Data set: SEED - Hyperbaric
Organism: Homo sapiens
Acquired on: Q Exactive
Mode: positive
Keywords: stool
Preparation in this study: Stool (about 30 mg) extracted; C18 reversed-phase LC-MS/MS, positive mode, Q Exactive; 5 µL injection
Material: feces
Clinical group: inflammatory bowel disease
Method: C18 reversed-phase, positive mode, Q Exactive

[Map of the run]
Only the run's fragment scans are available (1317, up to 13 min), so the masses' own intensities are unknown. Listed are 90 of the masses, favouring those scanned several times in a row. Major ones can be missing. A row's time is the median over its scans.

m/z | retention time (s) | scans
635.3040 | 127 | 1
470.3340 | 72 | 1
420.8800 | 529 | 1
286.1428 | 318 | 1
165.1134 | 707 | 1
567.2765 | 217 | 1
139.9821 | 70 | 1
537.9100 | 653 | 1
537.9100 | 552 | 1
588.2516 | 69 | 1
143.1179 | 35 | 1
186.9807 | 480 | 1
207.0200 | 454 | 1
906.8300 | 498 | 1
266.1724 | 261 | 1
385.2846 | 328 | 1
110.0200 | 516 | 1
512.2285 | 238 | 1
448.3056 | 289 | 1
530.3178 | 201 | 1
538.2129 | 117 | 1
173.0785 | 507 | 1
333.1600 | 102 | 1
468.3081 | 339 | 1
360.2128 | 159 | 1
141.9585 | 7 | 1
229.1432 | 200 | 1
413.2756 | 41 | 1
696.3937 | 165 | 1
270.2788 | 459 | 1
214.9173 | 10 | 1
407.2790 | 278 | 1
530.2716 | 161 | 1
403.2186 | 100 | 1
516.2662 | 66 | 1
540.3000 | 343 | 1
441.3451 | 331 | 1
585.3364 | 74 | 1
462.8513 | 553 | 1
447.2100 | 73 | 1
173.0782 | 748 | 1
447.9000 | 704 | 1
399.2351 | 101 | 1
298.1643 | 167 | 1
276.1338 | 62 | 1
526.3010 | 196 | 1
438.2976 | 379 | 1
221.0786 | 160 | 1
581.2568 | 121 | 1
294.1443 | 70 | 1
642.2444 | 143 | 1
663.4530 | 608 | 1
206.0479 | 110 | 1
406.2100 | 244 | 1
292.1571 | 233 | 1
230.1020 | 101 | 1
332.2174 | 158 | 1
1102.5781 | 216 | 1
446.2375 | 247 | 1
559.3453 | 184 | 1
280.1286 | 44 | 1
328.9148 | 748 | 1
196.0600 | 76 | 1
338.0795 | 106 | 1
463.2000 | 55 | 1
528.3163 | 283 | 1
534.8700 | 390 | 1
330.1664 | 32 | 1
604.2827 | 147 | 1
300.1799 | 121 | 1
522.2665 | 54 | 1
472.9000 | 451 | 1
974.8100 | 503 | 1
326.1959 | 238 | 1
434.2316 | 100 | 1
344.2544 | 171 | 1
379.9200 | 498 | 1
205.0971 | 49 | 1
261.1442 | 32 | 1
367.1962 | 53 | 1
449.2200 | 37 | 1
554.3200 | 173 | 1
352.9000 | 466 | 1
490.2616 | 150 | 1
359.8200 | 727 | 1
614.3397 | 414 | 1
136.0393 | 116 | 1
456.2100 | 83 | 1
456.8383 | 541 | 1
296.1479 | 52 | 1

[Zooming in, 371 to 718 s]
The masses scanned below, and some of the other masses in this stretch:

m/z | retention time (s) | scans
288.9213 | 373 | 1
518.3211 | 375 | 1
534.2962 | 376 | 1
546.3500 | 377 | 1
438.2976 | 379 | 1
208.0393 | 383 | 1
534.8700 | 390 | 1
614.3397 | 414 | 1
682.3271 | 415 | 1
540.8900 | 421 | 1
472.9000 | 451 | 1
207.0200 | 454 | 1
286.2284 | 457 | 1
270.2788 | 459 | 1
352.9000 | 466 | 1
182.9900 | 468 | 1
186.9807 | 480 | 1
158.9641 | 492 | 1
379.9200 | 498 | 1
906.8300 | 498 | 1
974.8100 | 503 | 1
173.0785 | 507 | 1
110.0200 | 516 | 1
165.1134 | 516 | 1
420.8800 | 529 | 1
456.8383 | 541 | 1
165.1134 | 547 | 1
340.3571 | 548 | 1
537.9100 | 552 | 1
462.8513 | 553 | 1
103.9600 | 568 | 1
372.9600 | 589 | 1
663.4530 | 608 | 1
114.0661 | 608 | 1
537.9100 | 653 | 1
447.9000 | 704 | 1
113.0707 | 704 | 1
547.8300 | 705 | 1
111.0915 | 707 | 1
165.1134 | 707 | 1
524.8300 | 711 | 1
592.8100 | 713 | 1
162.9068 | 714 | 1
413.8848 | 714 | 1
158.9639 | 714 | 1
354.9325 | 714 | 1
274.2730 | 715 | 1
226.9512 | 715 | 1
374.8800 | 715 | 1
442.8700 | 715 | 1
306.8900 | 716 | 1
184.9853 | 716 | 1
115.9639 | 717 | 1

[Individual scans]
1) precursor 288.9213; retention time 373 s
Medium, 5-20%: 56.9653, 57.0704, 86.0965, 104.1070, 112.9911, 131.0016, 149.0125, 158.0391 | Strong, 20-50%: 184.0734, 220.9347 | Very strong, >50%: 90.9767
Small ions: 86.0965 C5H12N+, 57.0704 C4H9+.

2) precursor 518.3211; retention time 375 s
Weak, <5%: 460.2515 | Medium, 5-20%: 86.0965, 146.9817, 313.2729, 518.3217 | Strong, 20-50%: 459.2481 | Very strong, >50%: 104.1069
C24H50NO7P, seen as [M+Na]+: LPC 16:0. (lysophosphatidylcholine).
Annotated peaks: 86.0965: C5H12N+; 104.1069: C5H14NO+; 146.9817: C2H5NaO4P+; 313.2729: C19H37O3+; 459.2481: C21H41NaO7P+ loss of C3H9N; 518.3217: C24H50NNaO7P+ (precursor)

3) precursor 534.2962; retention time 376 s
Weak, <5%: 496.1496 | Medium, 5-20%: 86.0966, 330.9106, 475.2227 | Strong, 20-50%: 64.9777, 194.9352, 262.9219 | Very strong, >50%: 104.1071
Comes out with scan 2, and together they fit one molecule, C24H50NO7P, as [M+Na]+ there and [M+K]+ here. Probably LPC 16:0, C24H50NO7P, as [M+K]+. A better scan would help confirm this. (p = 0.77).
Annotated peaks: 86.0966: C5H12N+; 104.1071: C5H14NO+; 475.2227: C21H41KO7P+ loss of C3H9N

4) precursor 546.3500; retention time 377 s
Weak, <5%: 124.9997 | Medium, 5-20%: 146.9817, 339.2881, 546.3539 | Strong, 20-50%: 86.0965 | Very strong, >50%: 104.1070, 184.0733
Small ions: 104.1070 C5H14NO+, 86.0965 C5H12N+. Possible markers: 104.1070 (choline).

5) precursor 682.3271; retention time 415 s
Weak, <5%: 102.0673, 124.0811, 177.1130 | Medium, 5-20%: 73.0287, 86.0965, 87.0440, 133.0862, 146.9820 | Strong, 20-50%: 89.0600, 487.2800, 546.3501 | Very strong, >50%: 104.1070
Small ions: 133.0862 C6H13O3+, 104.1070 C5H14NO+, 89.0600 C4H9O2+, 87.0440 C4H7O2+, 86.0965 C5H12N+, 73.0287 C3H5O2+. Possible markers: 104.1070 (choline), 89.0600 (polyethylene glycol unit), 86.0965 (leucine or isoleucine immonium).

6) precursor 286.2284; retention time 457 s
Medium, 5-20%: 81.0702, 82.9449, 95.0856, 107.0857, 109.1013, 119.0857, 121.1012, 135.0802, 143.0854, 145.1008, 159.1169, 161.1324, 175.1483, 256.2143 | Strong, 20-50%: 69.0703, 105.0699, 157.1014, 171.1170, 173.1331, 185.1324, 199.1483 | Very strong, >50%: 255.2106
Small ions: 173.1331 C13H17+, 171.1170 C13H15+, 161.1324 C12H17+, 159.1169 C12H15+, 157.1014 C12H13+, 145.1008 C11H13+, 143.0854 C11H11+, 121.1012 C9H13+, 119.0857 C9H11+, 109.1013 C8H13+, 107.0857 C8H11+, 105.0699 C8H9+, 95.0856 C7H11+, 81.0702 C6H9+, 69.0703 C5H9+.

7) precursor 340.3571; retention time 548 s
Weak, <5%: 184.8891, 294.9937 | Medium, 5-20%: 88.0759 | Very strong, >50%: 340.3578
Best ion formula, uncertain: C22H46NO+. (p = 0.88).
Ranked candidates for C22H45NO [M+H]+: 0.24 Docosanamide, CCCCCCCCCCCCCCCCCCCCCC(N)=O; 0.04 4-octadecylmorpholine, CCCCCCCCCCCCCCCCCCN1CCOCC1; 0.72 other
Annotated peaks: 88.0759: C4H10NO+; 340.3578: C22H46NO+ (precursor)

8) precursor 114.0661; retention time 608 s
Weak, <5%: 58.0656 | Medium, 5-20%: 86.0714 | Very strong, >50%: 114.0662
Likely formula C4H7N3O ([M+H]+, ion C4H8N3O+). A better scan would help confirm this. (p = 0.91).
Ranked candidates for C4H7N3O [M+H]+: 0.10 Creatinine, CN1CC(=O)NC1=N; 0.90 other
Annotated peaks: 58.0656: C3H8N+ loss of CN2O; 86.0714: C3H8N3+ loss of CO; 114.0662: C4H8N3O+ (precursor)

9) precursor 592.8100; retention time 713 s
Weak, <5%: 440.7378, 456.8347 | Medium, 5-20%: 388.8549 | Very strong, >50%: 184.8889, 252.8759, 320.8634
Likely inorganic or metal-containing ion. (p = 0.80)

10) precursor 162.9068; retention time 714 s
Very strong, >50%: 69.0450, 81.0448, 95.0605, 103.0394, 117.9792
Likely inorganic or metal-containing ion. A better scan would help confirm this. (p = 0.78)

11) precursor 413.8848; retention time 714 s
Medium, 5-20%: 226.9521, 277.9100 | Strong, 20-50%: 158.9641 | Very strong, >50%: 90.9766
Likely inorganic or metal-containing ion. (p = 0.80)

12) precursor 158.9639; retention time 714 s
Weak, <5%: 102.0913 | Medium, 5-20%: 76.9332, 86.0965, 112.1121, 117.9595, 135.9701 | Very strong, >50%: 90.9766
Likely salt cluster ion. (p = 0.80)

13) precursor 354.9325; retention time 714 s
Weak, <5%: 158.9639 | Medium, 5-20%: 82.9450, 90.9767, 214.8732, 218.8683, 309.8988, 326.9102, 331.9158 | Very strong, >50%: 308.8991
Likely inorganic or metal-containing ion. (p = 0.80)

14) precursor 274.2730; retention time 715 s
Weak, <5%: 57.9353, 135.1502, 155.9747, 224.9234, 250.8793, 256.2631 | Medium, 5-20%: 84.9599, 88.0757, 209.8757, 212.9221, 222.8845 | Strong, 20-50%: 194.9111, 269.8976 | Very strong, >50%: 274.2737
Best ion formula, uncertain: C16H36NO2+. A better scan would help confirm this.

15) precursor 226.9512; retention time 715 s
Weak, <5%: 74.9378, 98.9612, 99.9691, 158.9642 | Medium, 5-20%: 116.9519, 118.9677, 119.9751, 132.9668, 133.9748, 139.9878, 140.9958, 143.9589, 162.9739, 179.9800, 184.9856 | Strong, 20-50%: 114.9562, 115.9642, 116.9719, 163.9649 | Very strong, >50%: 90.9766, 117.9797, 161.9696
Likely salt cluster ion. (p = 0.80)

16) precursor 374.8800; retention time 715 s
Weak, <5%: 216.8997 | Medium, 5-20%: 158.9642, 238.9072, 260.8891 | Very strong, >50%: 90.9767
Likely inorganic or metal-containing ion. (p = 0.80)

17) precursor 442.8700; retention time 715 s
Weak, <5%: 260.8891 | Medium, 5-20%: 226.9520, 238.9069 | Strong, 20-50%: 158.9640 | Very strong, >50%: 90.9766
Likely inorganic or metal-containing ion. (p = 0.80)

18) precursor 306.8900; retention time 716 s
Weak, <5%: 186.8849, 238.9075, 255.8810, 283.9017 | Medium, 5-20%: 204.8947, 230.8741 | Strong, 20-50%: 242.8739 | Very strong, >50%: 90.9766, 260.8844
Likely inorganic or metal-containing ion. (p = 0.80)

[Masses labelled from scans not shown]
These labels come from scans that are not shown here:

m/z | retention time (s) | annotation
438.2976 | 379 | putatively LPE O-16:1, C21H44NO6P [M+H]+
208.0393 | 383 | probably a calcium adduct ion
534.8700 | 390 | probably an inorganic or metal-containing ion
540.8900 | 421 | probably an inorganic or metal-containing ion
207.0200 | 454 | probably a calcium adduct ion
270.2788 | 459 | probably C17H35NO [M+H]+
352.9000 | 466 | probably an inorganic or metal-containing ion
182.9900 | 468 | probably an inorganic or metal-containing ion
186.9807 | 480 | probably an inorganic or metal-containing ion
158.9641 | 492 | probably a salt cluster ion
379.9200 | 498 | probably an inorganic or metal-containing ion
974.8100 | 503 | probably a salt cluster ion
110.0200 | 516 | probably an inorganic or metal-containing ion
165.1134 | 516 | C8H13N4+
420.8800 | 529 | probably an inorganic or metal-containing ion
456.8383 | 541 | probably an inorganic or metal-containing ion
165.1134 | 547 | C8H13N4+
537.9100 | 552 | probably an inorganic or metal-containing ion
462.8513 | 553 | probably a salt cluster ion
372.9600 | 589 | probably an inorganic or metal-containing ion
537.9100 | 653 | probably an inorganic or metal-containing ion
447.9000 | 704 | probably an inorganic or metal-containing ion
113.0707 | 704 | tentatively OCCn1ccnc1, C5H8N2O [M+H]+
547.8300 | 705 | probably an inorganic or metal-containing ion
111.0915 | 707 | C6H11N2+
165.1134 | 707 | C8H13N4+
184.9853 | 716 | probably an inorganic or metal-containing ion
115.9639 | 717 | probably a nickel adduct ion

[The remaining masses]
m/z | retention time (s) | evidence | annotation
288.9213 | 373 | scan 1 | unassigned
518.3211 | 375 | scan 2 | putatively LPC 16:0, C24H50NO7P [M+Na]+
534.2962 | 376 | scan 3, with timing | probably [M+K]+ of the molecule that gives 518.3211 (putatively LPC 16:0)
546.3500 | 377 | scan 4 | unassigned
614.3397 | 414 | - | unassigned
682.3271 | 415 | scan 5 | unassigned
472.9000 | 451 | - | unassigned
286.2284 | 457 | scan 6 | unassigned
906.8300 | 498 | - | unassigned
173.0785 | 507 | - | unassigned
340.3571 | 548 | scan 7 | tentatively C22H46NO+
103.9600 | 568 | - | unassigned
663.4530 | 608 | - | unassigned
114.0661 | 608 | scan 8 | probably C4H7N3O [M+H]+
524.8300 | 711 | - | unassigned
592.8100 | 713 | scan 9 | probably an inorganic or metal-containing ion
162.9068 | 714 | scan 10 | probably an inorganic or metal-containing ion
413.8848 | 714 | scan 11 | probably an inorganic or metal-containing ion
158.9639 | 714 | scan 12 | probably a salt cluster ion
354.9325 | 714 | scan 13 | probably an inorganic or metal-containing ion
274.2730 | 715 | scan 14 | tentatively C16H36NO2+
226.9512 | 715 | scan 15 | probably a salt cluster ion
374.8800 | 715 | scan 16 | probably an inorganic or metal-containing ion
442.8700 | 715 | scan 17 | probably an inorganic or metal-containing ion
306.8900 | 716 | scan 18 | probably an inorganic or metal-containing ion

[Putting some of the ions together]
- At 375 s, 2 masses probably come from one molecule, putatively LPC 16:0 (C24H50NO7P): 518.3211 [M+Na]+ and 534.2962 [M+K]+.